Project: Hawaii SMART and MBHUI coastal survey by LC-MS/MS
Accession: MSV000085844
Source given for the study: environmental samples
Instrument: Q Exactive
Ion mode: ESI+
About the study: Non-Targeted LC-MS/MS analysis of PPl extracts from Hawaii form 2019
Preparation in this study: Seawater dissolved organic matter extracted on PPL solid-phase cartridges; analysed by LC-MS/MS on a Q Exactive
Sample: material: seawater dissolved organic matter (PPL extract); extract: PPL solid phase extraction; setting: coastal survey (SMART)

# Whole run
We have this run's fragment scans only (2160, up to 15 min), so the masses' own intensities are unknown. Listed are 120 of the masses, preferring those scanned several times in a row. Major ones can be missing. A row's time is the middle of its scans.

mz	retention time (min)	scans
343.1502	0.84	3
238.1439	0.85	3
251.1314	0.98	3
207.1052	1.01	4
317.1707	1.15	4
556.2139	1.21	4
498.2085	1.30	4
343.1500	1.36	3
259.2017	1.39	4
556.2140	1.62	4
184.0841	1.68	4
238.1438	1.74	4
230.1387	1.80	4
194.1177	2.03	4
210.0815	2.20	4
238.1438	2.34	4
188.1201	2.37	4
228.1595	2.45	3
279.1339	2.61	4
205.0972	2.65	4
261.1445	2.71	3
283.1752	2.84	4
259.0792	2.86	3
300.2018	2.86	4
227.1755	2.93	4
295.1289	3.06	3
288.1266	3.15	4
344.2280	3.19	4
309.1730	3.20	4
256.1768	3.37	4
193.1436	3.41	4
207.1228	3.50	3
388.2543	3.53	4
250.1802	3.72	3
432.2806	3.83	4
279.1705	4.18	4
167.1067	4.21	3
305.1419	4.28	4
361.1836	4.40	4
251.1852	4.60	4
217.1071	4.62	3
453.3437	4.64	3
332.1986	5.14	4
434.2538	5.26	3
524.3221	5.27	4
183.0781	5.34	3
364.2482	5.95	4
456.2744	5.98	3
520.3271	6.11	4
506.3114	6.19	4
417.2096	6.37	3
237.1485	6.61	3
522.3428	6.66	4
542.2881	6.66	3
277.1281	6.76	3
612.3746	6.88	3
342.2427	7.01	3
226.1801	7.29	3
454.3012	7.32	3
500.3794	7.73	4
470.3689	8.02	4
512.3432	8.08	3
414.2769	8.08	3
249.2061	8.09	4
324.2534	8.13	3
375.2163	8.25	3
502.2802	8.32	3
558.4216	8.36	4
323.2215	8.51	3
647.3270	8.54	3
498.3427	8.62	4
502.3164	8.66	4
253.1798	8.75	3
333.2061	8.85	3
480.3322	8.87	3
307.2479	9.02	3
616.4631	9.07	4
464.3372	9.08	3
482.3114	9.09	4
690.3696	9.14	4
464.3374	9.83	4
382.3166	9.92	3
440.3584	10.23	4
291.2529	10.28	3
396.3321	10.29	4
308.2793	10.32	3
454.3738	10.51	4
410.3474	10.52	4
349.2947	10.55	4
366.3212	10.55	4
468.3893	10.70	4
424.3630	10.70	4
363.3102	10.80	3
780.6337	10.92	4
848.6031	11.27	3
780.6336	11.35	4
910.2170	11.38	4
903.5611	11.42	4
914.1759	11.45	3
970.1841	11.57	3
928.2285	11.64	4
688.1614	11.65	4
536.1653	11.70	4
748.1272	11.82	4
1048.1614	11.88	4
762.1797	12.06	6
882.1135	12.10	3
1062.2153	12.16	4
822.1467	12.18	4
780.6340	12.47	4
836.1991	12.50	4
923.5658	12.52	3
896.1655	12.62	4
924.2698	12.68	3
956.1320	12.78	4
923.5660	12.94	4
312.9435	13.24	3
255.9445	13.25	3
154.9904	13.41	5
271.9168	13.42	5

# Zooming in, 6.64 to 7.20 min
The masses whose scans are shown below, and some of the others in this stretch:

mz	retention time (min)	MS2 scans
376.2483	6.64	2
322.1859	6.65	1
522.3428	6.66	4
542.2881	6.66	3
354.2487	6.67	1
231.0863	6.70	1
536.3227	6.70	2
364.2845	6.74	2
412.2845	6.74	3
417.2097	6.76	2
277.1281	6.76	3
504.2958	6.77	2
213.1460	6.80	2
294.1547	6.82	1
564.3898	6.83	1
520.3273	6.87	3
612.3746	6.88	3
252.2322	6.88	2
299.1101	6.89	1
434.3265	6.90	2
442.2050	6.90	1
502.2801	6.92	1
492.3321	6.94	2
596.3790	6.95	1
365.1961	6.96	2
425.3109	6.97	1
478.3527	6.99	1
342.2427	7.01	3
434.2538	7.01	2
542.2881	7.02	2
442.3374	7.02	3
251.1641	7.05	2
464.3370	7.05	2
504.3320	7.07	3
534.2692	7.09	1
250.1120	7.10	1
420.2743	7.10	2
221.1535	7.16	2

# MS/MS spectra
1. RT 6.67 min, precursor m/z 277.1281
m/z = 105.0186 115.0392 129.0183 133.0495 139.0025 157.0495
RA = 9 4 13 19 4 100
[M+H]+ of Triethyl citrate (C12H20O7); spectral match. CCOC(=O)CC(O)(CC(=O)OCC)C(=O)OCC.
Peaks: 157.0495 C7H9O4+; 133.0495 C5H9O4+; 129.0183 C5H5O4+; 115.0392 C5H7O3+; 105.0186 C3H5O4+

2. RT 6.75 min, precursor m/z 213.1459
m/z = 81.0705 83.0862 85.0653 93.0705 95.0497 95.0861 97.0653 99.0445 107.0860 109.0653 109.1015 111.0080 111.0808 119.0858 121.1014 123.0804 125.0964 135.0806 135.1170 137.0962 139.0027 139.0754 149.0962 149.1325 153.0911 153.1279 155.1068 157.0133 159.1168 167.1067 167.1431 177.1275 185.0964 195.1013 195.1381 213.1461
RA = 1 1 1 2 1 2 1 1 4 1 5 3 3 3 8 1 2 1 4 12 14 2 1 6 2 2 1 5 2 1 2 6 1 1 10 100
Fragments with one fitting formula: 155.1068 C9H15O2+, 137.0962 C9H13O+.

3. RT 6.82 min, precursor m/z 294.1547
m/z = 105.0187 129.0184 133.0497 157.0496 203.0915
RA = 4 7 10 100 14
Appears at about the same time as scan 1, and together they fit one molecule, C12H20O7, as [M+H]+ there and [M+NH4]+ here. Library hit: Triethyl citrate; C12H20O7; [M+NH4]+; CCOC(=O)CC(O)(CC(=O)OCC)C(=O)OCC.
Peaks: 203.0915 C9H15O5+ (C3H9NO2 lost); 157.0496 C7H9O4+; 133.0497 C5H9O4+; 129.0184 C5H5O4+; 105.0187 C3H5O4+

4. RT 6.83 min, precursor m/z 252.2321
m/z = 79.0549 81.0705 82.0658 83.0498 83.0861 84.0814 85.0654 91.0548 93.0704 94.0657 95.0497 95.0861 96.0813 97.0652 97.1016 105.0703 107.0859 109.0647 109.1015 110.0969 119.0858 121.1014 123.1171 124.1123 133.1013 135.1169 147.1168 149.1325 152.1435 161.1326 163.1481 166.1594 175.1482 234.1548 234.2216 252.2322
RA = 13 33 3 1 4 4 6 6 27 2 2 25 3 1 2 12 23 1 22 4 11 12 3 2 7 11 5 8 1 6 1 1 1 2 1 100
Ion formula C16H30NO+; adduct and structure open. Estimated probability 0.99.
Peaks: 252.2322 C16H30NO+ precursor; 175.1482 C13H19+; 149.1325 C11H17+; 135.1169 C10H15+; 133.1013 C10H13+; 124.1123 C8H14N+; 123.1171 C9H15+; 121.1014 C9H13+; 119.0858 C9H11+; 110.0969 C7H12N+; 109.1015 C8H13+; 107.0859 C8H11+; 105.0703 C8H9+; 97.1016 C7H13+; 96.0813 C6H10N+; 95.0861 C7H11+; 95.0497 C6H7O+; 94.0657 C6H8N+; 93.0704 C7H9+; 91.0548 C7H7+; 85.0654 C5H9O+; 84.0814 C5H10N+; 83.0861 C6H11+; 82.0658 C5H8N+; 81.0705 C6H9+; 79.0549 C6H7+

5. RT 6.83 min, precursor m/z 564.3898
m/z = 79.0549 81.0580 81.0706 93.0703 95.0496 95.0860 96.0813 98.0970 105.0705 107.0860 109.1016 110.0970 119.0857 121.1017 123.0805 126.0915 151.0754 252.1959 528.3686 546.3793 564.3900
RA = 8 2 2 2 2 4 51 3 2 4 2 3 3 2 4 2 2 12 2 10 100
Ion formula C32H54NO7+; adduct and structure open. Estimated probability 0.93.
Peaks: 564.3900 C32H54NO7+ precursor; 546.3793 C32H52NO6+ (H2O lost); 528.3686 C32H50NO5+ (2 H2O lost); 252.1959 C15H26NO2+; 151.0754 C9H11O2+; 123.0805 C8H11O+; 119.0857 C9H11+; 110.0970 C7H12N+; 109.1016 C8H13+; 107.0860 C8H11+; 98.0970 C6H12N+; 96.0813 C6H10N+; 95.0860 C7H11+; 93.0703 C7H9+; 81.0706 C6H9+; 79.0549 C6H7+

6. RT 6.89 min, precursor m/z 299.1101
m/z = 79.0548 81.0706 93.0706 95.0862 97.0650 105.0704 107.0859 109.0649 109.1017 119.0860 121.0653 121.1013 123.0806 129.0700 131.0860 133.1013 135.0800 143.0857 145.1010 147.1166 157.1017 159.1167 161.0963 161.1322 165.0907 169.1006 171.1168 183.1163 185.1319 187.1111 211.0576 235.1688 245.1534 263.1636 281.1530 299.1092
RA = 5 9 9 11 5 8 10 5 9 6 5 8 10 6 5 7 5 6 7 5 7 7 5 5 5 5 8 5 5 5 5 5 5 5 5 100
[M+Na]+ of C12H20O7; a weak lead is Triethyl citrate, CCOC(=O)CC(O)(CC(=O)OCC)C(=O)OCC or something close to it. A better scan would help confirm this. Estimated probability 0.69.
Peaks: 299.1092 C12H20NaO7+ precursor; 211.0576 C8H12NaO5+ (C4H8O2 lost); 165.0907 C10H13O2+; 161.0963 C11H13O+; 157.1017 C12H13+; 147.1166 C11H15+; 145.1010 C11H13+; 143.0857 C11H11+; 135.0800 C9H11O+; 133.1013 C10H13+; 131.0860 C10H11+; 129.0700 C10H9+; 123.0806 C8H11O+; 121.1013 C9H13+; 121.0653 C8H9O+; 119.0860 C9H11+; 109.1017 C8H13+; 109.0649 C7H9O+; 107.0859 C8H11+; 105.0704 C8H9+; 97.0650 C6H9O+; 95.0862 C7H11+; 93.0706 C7H9+; 81.0706 C6H9+; 79.0548 C6H7+
Candidates for C12H20O7 [M+Na]+, with the chance of each: Triethyl citrate, CCOC(=O)CC(O)(CC(=O)OCC)C(=O)OCC 30%; none of these 70%

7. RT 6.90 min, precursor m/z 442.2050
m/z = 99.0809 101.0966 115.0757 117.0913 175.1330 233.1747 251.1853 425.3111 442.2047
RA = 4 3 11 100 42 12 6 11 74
Fragments with one fitting formula: 117.0913 C6H13O2+, 115.0757 C6H11O2+. Candidate ion formulas, none certain: C19H33NNaO9+, score 0.47.

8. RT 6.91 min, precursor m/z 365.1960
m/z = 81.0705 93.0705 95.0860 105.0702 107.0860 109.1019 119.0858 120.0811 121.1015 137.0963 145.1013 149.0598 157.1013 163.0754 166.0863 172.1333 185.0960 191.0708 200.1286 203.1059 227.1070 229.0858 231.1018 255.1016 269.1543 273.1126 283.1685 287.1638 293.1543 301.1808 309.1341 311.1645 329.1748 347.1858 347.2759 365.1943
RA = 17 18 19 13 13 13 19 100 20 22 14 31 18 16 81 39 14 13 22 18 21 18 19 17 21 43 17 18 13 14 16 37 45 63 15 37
Precursor loses H2O to 347.1858, 2 H2O to 329.1748, 3 H2O to 311.1645, C4H8 to 309.1341. Fragments with one fitting formula: 172.1333 C9H18NO2+, 157.1013 C12H13+, 145.1013 C11H13+, 137.0963 C9H13O+, 121.1015 C9H13+, 120.0811 C8H10N+, 119.0858 C9H11+, 109.1019 C8H13+, 107.0860 C8H11+, 105.0702 C8H9+, 95.0860 C7H11+, 93.0705 C7H9+, 81.0705 C6H9+. Often a marker: 120.0811 (phenylalanine immonium); isomers are possible.

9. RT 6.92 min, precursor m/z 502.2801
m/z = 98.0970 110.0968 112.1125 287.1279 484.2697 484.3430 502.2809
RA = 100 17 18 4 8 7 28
Ion formula C28H40NO7+; adduct and structure open. Estimated probability 0.95.
Peaks: 502.2809 C28H40NO7+ precursor; 484.2697 C28H38NO6+ (H2O lost); 112.1125 C7H14N+; 110.0968 C7H12N+; 98.0970 C6H12N+

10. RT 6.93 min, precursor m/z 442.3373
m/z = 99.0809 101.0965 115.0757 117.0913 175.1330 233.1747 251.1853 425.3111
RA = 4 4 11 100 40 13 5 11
[M+NH4]+ of C21H44O8, probably PPG (7), CC(O)COC(C)COC(C)COC(C)COC(C)COC(C)COC(C)CO. Estimated probability 0.76. Likely class: Organooxygen compounds.
Peaks: 425.3111 C21H45O8+ (NH3 lost); 251.1853 C12H27O5+; 233.1747 C12H25O4+; 175.1330 C9H19O3+; 117.0913 C6H13O2+; 115.0757 C6H11O2+
Candidates for C21H44O8 [M+NH4]+, with the chance of each: PPG (7), CC(O)COC(C)COC(C)COC(C)COC(C)COC(C)COC(C)CO 76%; CC(O)COCC(C)OCC(C)OCC(C)OCC(C)OCC(C)OCC(C)O 4%; none of these 20%

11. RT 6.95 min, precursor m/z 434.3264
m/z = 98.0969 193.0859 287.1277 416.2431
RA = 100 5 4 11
Best ion formula, uncertain: C26H44NO4+. Estimated probability 0.80.
Peaks: 193.0859 C11H13O3+; 98.0969 C6H12N+

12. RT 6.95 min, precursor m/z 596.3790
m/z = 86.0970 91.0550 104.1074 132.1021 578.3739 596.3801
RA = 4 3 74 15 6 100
Fragments with one fitting formula: 132.1021 C6H14NO2+, 104.1074 C5H14NO+, 86.0970 C5H12N+. Often a marker: 104.1074 (choline); isomers are possible. Candidate ion formulas, none certain: C32H54NO9+, score 0.67.

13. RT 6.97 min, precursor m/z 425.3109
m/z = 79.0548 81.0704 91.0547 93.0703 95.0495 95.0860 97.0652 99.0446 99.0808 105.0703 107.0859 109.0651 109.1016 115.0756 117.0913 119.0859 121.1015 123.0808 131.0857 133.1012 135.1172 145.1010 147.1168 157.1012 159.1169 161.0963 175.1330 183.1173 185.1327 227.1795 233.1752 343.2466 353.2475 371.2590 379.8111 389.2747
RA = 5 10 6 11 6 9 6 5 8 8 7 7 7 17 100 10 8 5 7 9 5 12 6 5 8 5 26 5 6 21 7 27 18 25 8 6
Comes out with scan 10, and together they fit one molecule, C21H44O8, as [M+NH4]+ there and [M+H]+ here. Likely PPG (7), CC(O)COC(C)COC(C)COC(C)COC(C)COC(C)COC(C)CO or a close isomer (C21H44O8, [M+H]+). Estimated probability 0.78. Likely class: Organooxygen compounds.
Peaks: 233.1752 C12H25O4+; 227.1795 C17H23+; 185.1327 C14H17+; 183.1173 C14H15+; 175.1330 C9H19O3+; 161.0963 C11H13O+; 159.1169 C12H15+; 157.1012 C12H13+; 147.1168 C11H15+; 145.1010 C11H13+; 135.1172 C10H15+; 133.1012 C10H13+; 131.0857 C10H11+; 123.0808 C8H11O+; 121.1015 C9H13+; 119.0859 C9H11+; 117.0913 C6H13O2+; 115.0756 C6H11O2+; 109.1016 C8H13+; 109.0651 C7H9O+; 107.0859 C8H11+; 105.0703 C8H9+; 99.0808 C6H11O+; 99.0446 C5H7O2+; 97.0652 C6H9O+; 95.0860 C7H11+; 95.0495 C6H7O+; 93.0703 C7H9+; 91.0547 C7H7+; 81.0704 C6H9+; 79.0548 C6H7+
Candidates for C21H44O8 [M+H]+, with the chance of each: PPG (7), CC(O)COC(C)COC(C)COC(C)COC(C)COC(C)COC(C)CO 28%; CC(O)COCC(C)OCC(C)OCC(C)OCC(C)OCC(C)OCC(C)O 5%; OCCCOCCCOCCCOCCCOCCCOCCCOCCCO 4%; none of these 63%

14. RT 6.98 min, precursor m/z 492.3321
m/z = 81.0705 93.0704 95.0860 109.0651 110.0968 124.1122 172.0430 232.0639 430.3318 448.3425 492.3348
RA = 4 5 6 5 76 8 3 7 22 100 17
Ion formula C28H46NO6+; adduct and structure open. Estimated probability 0.96.
Peaks: 492.3348 C28H46NO6+ precursor; 448.3425 C27H46NO4+ (CO2 lost); 430.3318 C27H44NO3+ (CH2O3 lost); 124.1122 C8H14N+; 110.0968 C7H12N+; 109.0651 C7H9O+; 95.0860 C7H11+; 93.0704 C7H9+

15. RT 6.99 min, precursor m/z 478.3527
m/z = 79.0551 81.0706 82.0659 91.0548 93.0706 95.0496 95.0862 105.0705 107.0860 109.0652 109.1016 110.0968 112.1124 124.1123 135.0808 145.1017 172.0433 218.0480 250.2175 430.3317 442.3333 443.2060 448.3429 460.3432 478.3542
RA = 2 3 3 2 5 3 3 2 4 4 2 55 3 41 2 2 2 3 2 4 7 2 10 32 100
Ion formula C28H48NO5+; adduct and structure open. Estimated probability 1.00.
Peaks: 478.3542 C28H48NO5+ precursor; 460.3432 C28H46NO4+ (H2O lost); 448.3429 C27H46NO4+ (CH2O lost); 442.3333 C28H44NO3+ (2 H2O lost); 430.3317 C27H44NO3+ (CH4O2 lost); 124.1123 C8H14N+; 112.1124 C7H14N+; 110.0968 C7H12N+; 109.0652 C7H9O+; 107.0860 C8H11+; 105.0705 C8H9+; 95.0862 C7H11+; 95.0496 C6H7O+; 93.0706 C7H9+; 91.0548 C7H7+; 82.0659 C5H8N+; 81.0706 C6H9+

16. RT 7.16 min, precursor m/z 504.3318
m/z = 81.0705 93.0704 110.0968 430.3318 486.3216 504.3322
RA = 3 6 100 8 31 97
Ion formula C29H46NO6+; adduct and structure open. Estimated probability 0.99.
Peaks: 504.3322 C29H46NO6+ precursor; 486.3216 C29H44NO5+ (H2O lost); 430.3318 C27H44NO3+ (C2H2O3 lost); 110.0968 C7H12N+; 93.0704 C7H9+

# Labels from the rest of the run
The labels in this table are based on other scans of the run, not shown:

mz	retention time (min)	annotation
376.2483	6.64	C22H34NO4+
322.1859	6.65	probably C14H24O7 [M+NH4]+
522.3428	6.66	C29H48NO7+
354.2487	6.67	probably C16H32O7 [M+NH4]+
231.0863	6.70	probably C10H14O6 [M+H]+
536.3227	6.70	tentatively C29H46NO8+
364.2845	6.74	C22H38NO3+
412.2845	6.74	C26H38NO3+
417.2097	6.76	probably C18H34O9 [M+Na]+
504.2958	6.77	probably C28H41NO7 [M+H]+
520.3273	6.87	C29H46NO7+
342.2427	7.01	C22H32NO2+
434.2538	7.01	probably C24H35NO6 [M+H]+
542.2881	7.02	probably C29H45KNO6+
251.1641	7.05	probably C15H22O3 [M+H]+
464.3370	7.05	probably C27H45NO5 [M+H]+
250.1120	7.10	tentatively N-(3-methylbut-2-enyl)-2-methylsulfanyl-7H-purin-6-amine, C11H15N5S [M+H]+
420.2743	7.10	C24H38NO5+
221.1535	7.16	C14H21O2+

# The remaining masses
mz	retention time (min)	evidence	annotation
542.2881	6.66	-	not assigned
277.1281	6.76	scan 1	putatively Triethyl citrate, C12H20O7 [M+H]+, usually a lab contaminant
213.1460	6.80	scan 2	not assigned
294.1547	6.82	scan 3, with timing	probably [M+NH4]+ of the molecule that gives 277.1281 (putatively Triethyl citrate), usually a lab contaminant
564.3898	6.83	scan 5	C32H54NO7+
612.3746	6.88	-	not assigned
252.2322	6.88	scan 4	C16H30NO+
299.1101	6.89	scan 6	tentatively Triethyl citrate or an isomer, C12H20O7 [M+Na]+, usually a lab contaminant
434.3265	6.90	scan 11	tentatively C26H44NO4+
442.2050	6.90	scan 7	not assigned
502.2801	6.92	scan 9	C28H40NO7+
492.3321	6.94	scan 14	C28H46NO6+
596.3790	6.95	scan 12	not assigned
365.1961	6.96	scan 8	not assigned
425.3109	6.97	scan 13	likely PPG (7) or an isomer, C21H44O8 [M+H]+, usually a lab contaminant
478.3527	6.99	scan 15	C28H48NO5+
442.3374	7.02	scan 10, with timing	probably [M+NH4]+ of the molecule that gives 425.3109 (likely PPG (7) or an isomer), usually a lab contaminant
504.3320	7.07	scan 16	C29H46NO6+
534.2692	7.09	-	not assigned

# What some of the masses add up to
- At 6.76 min, 2 masses probably come from one molecule, putatively Triethyl citrate (C12H20O7), usually a lab contaminant: 277.1281 [M+H]+ and 294.1547 [M+NH4]+.
- At 6.97 min, 2 masses probably come from one molecule, likely PPG (7) or an isomer (C21H44O8), usually a lab contaminant: 425.3109 [M+H]+ and 442.3374 [M+NH4]+.